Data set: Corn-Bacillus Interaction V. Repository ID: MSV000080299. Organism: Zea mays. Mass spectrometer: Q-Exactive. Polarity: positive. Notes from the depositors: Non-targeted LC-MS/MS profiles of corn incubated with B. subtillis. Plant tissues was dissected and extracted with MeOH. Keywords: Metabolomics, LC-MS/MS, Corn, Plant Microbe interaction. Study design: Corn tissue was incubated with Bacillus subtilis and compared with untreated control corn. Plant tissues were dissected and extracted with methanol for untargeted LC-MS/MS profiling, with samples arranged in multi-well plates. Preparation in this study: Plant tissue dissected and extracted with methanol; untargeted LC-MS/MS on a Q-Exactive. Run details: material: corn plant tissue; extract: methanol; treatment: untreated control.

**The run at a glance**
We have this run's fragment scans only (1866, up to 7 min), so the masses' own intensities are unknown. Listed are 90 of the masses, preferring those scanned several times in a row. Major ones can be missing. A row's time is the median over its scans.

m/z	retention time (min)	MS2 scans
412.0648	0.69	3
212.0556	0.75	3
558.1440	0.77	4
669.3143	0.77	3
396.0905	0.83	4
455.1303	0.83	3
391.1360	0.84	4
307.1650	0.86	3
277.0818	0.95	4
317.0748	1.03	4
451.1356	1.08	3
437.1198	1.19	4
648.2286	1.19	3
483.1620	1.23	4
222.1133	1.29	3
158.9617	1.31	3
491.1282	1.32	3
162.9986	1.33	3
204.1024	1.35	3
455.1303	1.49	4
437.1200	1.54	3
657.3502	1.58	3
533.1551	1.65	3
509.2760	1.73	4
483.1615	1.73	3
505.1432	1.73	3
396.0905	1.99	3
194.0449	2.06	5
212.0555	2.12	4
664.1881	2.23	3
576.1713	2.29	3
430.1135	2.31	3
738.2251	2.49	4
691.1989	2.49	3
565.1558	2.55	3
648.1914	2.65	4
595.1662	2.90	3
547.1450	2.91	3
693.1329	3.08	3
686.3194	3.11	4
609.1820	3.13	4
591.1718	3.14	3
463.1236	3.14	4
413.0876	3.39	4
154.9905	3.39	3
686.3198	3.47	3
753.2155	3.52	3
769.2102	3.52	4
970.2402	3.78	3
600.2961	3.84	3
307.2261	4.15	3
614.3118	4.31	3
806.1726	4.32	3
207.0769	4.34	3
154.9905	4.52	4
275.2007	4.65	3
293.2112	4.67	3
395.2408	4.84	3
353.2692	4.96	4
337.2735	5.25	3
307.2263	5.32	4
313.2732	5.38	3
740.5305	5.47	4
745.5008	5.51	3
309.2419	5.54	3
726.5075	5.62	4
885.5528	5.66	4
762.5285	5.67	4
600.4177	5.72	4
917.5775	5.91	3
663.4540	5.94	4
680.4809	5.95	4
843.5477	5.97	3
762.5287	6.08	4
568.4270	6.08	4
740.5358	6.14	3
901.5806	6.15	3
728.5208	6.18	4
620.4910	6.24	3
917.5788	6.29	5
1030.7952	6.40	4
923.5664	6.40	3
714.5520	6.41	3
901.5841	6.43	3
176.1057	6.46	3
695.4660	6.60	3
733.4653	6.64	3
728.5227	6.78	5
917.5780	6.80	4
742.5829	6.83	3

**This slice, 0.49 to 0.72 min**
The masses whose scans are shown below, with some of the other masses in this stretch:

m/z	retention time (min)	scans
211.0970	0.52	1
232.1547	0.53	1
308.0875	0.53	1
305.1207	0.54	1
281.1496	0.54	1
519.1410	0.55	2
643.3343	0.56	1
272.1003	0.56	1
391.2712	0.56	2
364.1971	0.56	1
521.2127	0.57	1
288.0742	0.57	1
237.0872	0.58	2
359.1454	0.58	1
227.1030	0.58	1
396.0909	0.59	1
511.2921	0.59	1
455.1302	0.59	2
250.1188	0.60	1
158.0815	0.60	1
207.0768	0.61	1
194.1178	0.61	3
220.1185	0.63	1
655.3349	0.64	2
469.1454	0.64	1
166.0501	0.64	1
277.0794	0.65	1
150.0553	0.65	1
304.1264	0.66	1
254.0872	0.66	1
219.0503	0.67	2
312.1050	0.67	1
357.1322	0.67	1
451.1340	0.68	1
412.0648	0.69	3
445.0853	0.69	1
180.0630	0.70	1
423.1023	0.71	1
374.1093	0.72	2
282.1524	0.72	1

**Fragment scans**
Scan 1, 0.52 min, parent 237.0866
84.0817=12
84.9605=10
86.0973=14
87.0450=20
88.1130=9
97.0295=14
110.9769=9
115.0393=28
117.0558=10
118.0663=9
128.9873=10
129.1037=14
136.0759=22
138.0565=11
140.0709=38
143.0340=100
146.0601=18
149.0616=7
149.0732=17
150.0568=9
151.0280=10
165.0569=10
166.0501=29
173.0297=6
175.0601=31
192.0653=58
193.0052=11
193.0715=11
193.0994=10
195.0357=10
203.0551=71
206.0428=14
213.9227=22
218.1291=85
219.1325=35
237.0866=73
The ion is C11H13N2O4+. This scan alone may not settle the call.

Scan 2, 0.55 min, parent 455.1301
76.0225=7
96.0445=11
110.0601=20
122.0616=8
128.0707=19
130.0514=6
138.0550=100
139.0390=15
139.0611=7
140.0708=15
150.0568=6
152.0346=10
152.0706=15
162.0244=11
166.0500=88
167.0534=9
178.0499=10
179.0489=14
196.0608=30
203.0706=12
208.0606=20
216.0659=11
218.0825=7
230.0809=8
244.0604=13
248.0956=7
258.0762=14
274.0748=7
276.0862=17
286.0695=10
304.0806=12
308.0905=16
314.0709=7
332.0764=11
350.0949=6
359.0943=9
Tentative formulas, best first: C19H23N2O11+, score 0.65. Top candidate: [M+H]+ of C19H22N2O11. If C19H23N2O11+: assigned product ions: 332.0764 C16H14NO7+, 314.0709 C9H16NO11+, 308.0905 C18H14NO4+, 304.0806 C15H14NO6+, 276.0862 C14H14NO5+, 258.0762 C14H12NO4+, 244.0604 C13H10NO4+, 230.0809 C13H12NO3+, 216.0659 C12H10NO3+, 208.0606 C10H10NO4+, 203.0706 C12H11O3+, 196.0608 C9H10NO4+, 179.0489 C13H7O+, 178.0499 C9H8NO3+, 166.0500 C8H8NO3+, 152.0706 C8H10NO2+, 152.0346 C7H6NO3+, 140.0708 C7H10NO2+, 139.0390 C7H7O3+, 138.0550 C7H8NO2+, 128.0707 C6H10NO2+, 110.0601 C6H8NO+, 96.0445 C5H6NO+. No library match.

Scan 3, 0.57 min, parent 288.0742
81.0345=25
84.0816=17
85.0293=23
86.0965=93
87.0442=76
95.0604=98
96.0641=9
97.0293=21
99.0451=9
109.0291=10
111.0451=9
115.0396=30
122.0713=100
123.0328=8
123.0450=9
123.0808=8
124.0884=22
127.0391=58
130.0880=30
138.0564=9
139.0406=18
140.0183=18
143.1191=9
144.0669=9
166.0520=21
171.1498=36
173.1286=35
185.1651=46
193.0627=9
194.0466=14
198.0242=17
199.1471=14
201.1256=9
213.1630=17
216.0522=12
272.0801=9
Fragments with one fitting formula: 127.0391 C6H7O3+, 123.0808 C8H11O+, 122.0713 C6H8N3+, 115.0396 C5H7O3+, 109.0291 C6H5O2+, 95.0604 C5H7N2+, 87.0442 C4H7O2+, 86.0965 C5H12N+, 84.0816 C5H10N+. No confident formula. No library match.

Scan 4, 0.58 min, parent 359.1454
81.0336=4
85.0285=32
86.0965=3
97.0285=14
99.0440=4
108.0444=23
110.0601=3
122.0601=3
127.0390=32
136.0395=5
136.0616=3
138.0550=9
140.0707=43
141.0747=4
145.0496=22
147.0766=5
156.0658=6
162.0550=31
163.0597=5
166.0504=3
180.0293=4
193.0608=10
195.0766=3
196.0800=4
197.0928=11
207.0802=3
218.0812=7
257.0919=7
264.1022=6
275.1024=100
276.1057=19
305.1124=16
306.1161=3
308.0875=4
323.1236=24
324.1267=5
Mass differences fit 2 H2O to 323.1236, C6H10O5 to 197.0928. Tentative formulas, best first: C15H23N2O8+, score 0.52. If C15H23N2O8+: fragments: 323.1236 C15H19N2O6+, 305.1124 C15H17N2O5+, 275.1024 C14H15N2O4+, 257.0919 C14H13N2O3+, 218.0812 C12H12NO3+, 197.0928 C9H13N2O3+, 193.0608 C9H9N2O3+, 180.0293 C8H6NO4+, 162.0550 C9H8NO2+, 156.0658 C7H10NO3+, 147.0766 C5H11N2O3+, 145.0496 C6H9O4+, 140.0707 C7H10NO2+, 138.0550 C7H8NO2+, 136.0395 C7H6NO2+, 127.0390 C6H7O3+, 108.0444 C6H6NO+, 97.0285 C5H5O2+, 85.0285 C4H5O2+, 81.0336 C5H5O+. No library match.

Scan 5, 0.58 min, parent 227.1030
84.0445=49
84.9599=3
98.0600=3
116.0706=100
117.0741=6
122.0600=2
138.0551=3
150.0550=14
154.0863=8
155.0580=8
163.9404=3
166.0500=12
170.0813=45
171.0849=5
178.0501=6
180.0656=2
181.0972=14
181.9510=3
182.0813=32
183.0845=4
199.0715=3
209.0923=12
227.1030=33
C10H15N2O4+; most likely C10H14N2O4 as [M+H]+. No structure assigned. This scan alone may not settle the call. (p = 0.76).
Annotated peaks: 84.0445: C4H6NO+; 116.0706: C5H10NO2+; 150.0550: C8H8NO2+ loss of C2H7NO2; 154.0863: C8H12NO2+ loss of C2H3NO2; 166.0500: C8H8NO3+ loss of C2H7NO; 170.0813: C8H12NO3+ loss of C2H3NO; 178.0501: C9H8NO3+; 181.0972: C9H13N2O2+ loss of CH2O2; 182.0813: C9H12NO3+ loss of CH3NO; 209.0923: C10H13N2O3+ loss of H2O; 227.1030: C10H15N2O4+ precursor

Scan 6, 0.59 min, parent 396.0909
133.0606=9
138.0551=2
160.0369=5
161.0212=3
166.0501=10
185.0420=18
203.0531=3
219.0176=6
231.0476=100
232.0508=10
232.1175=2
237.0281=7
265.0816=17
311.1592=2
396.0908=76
Likely DIMBOA + O-Hex, COc1ccc2c(c1)OC(OC1OC(CO)C(O)C(O)C1O)C(=O)N2O or a close isomer (C15H19NO10, [M+Na]+). (p = 0.85). Likely class: Organooxygen compounds.
Annotated peaks: 160.0369: C7H7NNaO2+; 166.0501: C8H8NO3+; 185.0420: C6H10NaO5+; 231.0476: C7H12NaO7+; 396.0908: C15H19NNaO10+ precursor

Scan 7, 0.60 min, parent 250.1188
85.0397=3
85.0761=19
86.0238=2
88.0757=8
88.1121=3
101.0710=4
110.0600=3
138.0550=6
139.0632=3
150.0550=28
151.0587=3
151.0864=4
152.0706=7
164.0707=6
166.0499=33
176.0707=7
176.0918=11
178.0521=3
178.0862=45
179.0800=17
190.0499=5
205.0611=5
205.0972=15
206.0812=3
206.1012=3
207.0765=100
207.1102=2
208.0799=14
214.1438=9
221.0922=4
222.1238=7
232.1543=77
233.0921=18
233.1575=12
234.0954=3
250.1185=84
Best ion formula, uncertain: C12H16N3O3+. (p = 0.56).
Annotated peaks: 85.0761: C4H9N2+; 88.0757: C4H10NO+; 101.0710: C4H9N2O+; 138.0550: C7H8NO2+; 150.0550: C8H8NO2+; 151.0864: C8H11N2O+ loss of C4H5NO2; 152.0706: C8H10NO2+ loss of C4H6N2O; 164.0707: C9H10NO2+ loss of C3H6N2O; 166.0499: C8H8NO3+ loss of C4H8N2; 176.0707: C10H10NO2+ loss of C2H6N2O; 178.0862: C10H12NO2+ loss of C2H4N2O; 190.0499: C10H8NO3+ loss of C2H8N2; 205.0611: C10H9N2O3+ loss of C2H7N; 205.0972: C11H13N2O2+ loss of CH3NO; 207.0765: C10H11N2O3+ loss of C2H5N; 221.0922: C11H13N2O3+ loss of CH3N; 222.1238: C11H16N3O2+ loss of CO; 233.0921: C12H13N2O3+ loss of NH3; 250.1185: C12H16N3O3+ precursor

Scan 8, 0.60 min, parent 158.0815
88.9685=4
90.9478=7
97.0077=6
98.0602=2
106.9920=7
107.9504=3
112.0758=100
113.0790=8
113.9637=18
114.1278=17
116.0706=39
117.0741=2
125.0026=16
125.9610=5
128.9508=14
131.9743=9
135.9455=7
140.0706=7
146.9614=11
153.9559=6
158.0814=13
Tentatively N-acetylproline, CC(=O)N1CCCC1C(=O)O or a related isomer (C7H11NO3, [M+H]+). (p = 0.52).
Ranked candidates for C7H11NO3 [M+H]+: N-acetylproline, CC(=O)N1CCCC1C(=O)O (0.49); not listed (0.51)
Annotated peaks: 112.0758: C6H10NO+ loss of CH2O2; 116.0706: C5H10NO2+ loss of C2H2O; 140.0706: C7H10NO2+ loss of H2O; 158.0814: C7H12NO3+ precursor

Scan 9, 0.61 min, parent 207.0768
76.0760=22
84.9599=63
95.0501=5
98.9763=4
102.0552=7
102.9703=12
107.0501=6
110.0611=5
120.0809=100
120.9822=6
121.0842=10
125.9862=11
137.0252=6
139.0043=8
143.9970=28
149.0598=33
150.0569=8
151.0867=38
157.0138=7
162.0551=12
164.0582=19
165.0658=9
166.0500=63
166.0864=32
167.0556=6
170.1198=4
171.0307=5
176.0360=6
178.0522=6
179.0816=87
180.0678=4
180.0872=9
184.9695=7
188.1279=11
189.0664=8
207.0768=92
Best ion formula, uncertain: C10H11N2O3+. (p = 0.80).
Annotated peaks: 95.0501: C6H7O+; 102.0552: C4H8NO2+; 107.0501: C7H7O+; 120.0809: C8H10N+ loss of C2HNO3; 149.0598: C9H9O2+ loss of CH2N2O; 151.0867: C8H11N2O+ loss of C2O2; 162.0551: C9H8NO2+ loss of CH3NO; 164.0582: C8H8N2O2+•; 165.0658: C8H9N2O2+ loss of C2H2O; 166.0500: C8H8NO3+ loss of C2H3N; 179.0816: C9H11N2O2+ loss of CO; 189.0664: C10H9N2O2+ loss of H2O; 207.0768: C10H11N2O3+ precursor

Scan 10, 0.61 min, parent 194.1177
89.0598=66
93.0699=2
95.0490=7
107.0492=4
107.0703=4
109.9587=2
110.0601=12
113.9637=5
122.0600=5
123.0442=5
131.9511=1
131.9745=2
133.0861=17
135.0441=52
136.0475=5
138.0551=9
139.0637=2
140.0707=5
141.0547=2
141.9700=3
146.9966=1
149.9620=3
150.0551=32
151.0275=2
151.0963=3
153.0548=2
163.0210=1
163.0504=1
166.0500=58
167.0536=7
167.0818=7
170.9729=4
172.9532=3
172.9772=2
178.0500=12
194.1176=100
C11H16NO2+; most likely C11H15NO2 as [M+H]+. No structure assigned. This scan alone may not settle the call. (p = 0.78).
Annotated peaks: 95.0490: C6H7O+ loss of C5H9NO; 107.0492: C7H7O+ loss of C4H9NO; 110.0601: C6H8NO+ loss of C5H8O; 122.0600: C7H8NO+ loss of C4H8O; 123.0442: C7H7O2+ loss of C4H9N; 135.0441: C8H7O2+ loss of C3H9N; 138.0551: C7H8NO2+ loss of C4H8; 140.0707: C7H10NO2+ loss of C4H6; 150.0551: C8H8NO2+ loss of C3H8; 194.1176: C11H16NO2+ precursor

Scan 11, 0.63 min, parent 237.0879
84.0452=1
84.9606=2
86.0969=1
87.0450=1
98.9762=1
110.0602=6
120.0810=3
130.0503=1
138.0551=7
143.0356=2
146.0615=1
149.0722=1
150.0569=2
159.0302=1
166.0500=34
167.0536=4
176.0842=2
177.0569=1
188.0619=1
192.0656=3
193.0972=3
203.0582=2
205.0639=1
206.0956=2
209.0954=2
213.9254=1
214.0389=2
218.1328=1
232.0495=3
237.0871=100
C11H13N2O4+; most likely C11H12N2O4 as [M+H]+. No structure assigned. (p = 0.83).
Annotated peaks: 84.0452: C4H6NO+; 87.0450: C4H7O2+; 110.0602: C6H8NO+; 120.0810: C8H10N+; 138.0551: C7H8NO2+ loss of C4H5NO2; 166.0500: C8H8NO3+ loss of C3H5NO; 192.0656: C10H10NO3+ loss of CH3NO; 193.0972: C10H13N2O2+ loss of CO2; 237.0871: C11H13N2O4+ precursor

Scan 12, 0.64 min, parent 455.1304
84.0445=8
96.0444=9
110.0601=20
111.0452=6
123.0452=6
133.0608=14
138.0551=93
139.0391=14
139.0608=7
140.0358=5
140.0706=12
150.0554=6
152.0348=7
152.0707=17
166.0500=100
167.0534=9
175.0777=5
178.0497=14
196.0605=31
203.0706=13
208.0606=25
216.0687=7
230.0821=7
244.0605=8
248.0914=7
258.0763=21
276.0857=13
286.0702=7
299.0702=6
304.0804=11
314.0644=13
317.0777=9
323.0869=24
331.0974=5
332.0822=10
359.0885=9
Mass differences fit C5H8O4 to 323.0869. Fragments with one fitting formula: 152.0707 C8H10NO2+, 139.0391 C7H7O3+, 138.0551 C7H8NO2+, 110.0601 C6H8NO+, 96.0444 C5H6NO+, 84.0445 C4H6NO+. Tentative formulas, best first: C20H27N2O6S2+, score 0.24. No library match.

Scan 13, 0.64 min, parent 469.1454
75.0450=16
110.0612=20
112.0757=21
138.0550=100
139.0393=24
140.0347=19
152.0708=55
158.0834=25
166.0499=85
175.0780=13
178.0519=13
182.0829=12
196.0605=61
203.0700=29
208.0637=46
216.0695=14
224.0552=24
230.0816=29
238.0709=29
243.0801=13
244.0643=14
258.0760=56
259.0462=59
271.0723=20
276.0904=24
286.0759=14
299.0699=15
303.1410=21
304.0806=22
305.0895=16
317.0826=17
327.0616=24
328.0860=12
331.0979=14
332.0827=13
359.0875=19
Tentative formulas, best first: C20H25N2O11+, score 0.74. Top candidate: [M+H]+ of C20H24N2O11. If C20H25N2O11+: assigned ions: 359.0875 C17H15N2O7+, 331.0979 C9H19N2O11+, 328.0860 C10H18NO11+, 317.0826 C8H17N2O11+, 304.0806 C15H14NO6+, 286.0759 C8H16NO10+, 271.0723 C14H11N2O4+, 259.0462 C10H11O8+, 258.0760 C14H12NO4+, 243.0801 C18H11O+, 238.0709 C11H12NO5+, 230.0816 C13H12NO3+, 224.0552 C10H10NO5+, 203.0700 C12H11O3+, 196.0605 C9H10NO4+, 166.0499 C8H8NO3+, 152.0708 C8H10NO2+, 140.0347 C6H6NO3+, 139.0393 C7H7O3+, 138.0550 C7H8NO2+, 112.0757 C6H10NO+, 75.0450 C3H7O2+. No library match.

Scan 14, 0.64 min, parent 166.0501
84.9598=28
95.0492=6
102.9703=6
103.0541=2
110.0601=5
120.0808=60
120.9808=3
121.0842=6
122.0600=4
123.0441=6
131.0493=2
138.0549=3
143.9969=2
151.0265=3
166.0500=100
Best ion formula, uncertain: C8H8NO3+. This scan alone may not settle the call.

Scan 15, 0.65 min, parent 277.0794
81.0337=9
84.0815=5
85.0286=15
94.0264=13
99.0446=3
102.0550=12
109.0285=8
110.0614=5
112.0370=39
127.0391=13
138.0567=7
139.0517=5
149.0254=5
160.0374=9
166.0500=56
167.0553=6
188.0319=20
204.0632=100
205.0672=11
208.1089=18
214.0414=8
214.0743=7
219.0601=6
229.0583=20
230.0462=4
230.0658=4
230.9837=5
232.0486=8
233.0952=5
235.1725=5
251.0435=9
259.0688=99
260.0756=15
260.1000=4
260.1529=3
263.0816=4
Mass differences fit H2O to 259.0688. Fragments with one fitting formula: 127.0391 C6H7O3+, 109.0285 C6H5O2+, 102.0550 C4H8NO2+, 85.0286 C4H5O2+, 81.0337 C5H5O+. Tentative formulas, best first: C11H12F3N2O3+, score 0.40; C6H18N2O8P+, score 0.37; C11H14N2NaO5+, score 0.14. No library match.

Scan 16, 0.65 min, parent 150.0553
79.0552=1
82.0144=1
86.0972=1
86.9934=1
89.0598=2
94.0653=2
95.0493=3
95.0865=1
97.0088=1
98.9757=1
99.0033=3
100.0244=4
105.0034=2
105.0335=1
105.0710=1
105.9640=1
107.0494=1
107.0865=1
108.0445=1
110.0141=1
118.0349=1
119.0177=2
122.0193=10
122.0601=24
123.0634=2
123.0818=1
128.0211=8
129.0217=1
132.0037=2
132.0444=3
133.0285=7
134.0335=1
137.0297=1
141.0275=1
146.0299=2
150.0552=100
C8H8NO2+; most likely C8H7NO2 as [M+H]+. No structure assigned. (p = 0.77).
Annotated peaks: 94.0653: C6H8N+ loss of C2O2; 95.0493: C6H7O+ loss of C2HNO; 105.0335: C7H5O+ loss of CH3NO; 107.0494: C7H7O+ loss of HNCO; 122.0601: C7H8NO+ loss of CO; 132.0444: C8H6NO+ loss of H2O; 133.0285: C8H5O2+ loss of NH3; 150.0552: C8H8NO2+ precursor

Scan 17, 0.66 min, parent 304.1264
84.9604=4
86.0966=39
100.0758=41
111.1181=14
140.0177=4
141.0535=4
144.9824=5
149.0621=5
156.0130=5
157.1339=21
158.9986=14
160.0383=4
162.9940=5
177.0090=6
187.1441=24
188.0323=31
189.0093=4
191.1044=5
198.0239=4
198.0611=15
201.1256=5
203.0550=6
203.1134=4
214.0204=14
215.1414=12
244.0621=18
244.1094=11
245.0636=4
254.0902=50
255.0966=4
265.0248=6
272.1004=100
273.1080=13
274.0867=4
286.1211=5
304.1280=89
Best ion formula, uncertain: C13H19N3NaO4+. (p = 0.68).
Ranked candidates for C13H19N3O4 [M+Na]+: Lufironil, COCCNC(=O)c1ccnc(C(=O)NCCOC)c1 (0.26); not listed (0.74)
Annotated peaks: 86.0966: C5H12N+; 100.0758: C5H10NO+; 157.1339: C8H17N2O+; 188.0323: C8H7NNaO3+; 191.1044: C10H16NaO2+; 201.1256: C12H18NaO+; 244.1094: C13H14N3O2+; 272.1004: C12H15N3NaO3+ loss of CH4O; 273.1080: C12H16N3NaO3+•; 304.1280: C13H19N3NaO4+ precursor

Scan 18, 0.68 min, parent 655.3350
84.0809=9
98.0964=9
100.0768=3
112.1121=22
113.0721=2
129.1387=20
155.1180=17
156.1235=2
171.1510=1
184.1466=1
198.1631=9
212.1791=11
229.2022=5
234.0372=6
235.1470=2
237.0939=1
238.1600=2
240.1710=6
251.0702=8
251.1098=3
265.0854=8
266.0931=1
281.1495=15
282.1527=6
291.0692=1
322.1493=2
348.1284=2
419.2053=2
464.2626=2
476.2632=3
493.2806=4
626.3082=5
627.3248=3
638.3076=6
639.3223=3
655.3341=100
C34H47N4O9+; most likely C34H46N4O9 as [M+H]+. No structure assigned. This scan alone may not settle the call. (p = 0.86).
Annotated peaks: 84.0809: C5H10N+; 98.0964: C6H12N+; 112.1121: C7H14N+; 129.1387: C7H17N2+; 155.1180: C8H15N2O+; 229.2022: C11H25N4O+; 234.0372: C8H10O8+•; 238.1600: C17H20N+; 240.1710: C12H22N3O2+; 251.0702: C16H11O3+; 265.0854: C17H13O3+; 266.0931: C15H12N3O2+; 281.1495: C14H21N2O4+; 322.1493: C13H24NO8+; 348.1284: C14H22NO9+; 493.2806: C28H37N4O4+; 626.3082: C33H44N3O9+ loss of CH3N; 638.3076: C34H44N3O9+ loss of NH3; 655.3341: C34H47N4O9+ precursor

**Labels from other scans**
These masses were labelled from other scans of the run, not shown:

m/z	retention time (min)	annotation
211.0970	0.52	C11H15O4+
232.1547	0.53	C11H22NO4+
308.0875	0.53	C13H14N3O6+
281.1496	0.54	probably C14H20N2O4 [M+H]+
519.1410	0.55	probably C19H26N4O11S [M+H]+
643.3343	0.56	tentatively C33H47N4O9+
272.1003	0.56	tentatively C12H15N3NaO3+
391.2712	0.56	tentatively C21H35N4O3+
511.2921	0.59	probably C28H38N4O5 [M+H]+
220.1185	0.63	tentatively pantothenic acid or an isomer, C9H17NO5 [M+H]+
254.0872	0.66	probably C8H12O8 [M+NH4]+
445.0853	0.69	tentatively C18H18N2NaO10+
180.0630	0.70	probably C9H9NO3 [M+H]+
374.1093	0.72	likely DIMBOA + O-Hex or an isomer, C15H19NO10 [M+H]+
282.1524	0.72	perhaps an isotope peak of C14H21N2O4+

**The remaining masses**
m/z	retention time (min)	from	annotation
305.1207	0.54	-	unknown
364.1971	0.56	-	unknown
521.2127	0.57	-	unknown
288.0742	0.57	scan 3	unknown
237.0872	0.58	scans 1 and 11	probably C11H12N2O4 [M+H]+
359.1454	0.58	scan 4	unknown
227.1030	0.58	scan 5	probably C10H14N2O4 [M+H]+
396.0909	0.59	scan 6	likely DIMBOA + O-Hex or an isomer, C15H19NO10 [M+Na]+
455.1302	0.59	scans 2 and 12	unknown
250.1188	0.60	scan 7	tentatively C12H16N3O3+
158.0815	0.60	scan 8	tentatively N-acetylproline or an isomer, C7H11NO3 [M+H]+
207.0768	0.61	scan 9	tentatively C10H11N2O3+
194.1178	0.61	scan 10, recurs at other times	probably C11H15NO2 [M+H]+ (perhaps background, or a peak's tail)
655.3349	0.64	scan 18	probably C34H46N4O9 [M+H]+
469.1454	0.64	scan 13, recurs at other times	unknown (perhaps background, or a peak's tail)
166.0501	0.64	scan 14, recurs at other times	tentatively C8H8NO3+ (perhaps background, or a peak's tail)
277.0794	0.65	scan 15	unknown
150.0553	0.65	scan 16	probably C8H7NO2 [M+H]+
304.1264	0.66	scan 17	tentatively C13H19N3NaO4+
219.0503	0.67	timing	probably [M+H-H2O]+ of the molecule that gives 254.0872 (C8H12O8)
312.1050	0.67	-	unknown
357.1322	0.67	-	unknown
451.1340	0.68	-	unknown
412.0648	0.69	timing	probably [M+K]+ of the molecule that gives 374.1093 (likely DIMBOA + O-Hex or an isomer)
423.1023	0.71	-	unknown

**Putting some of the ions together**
- At 0.66 min, 2 masses probably come from one molecule, C8H12O8: 254.0872 [M+NH4]+ and 219.0503 [M+H-H2O]+.
- At 0.72 min, 2 masses probably come from one molecule, likely DIMBOA + O-Hex or an isomer (C15H19NO10): 374.1093 [M+H]+ and 412.0648 [M+K]+.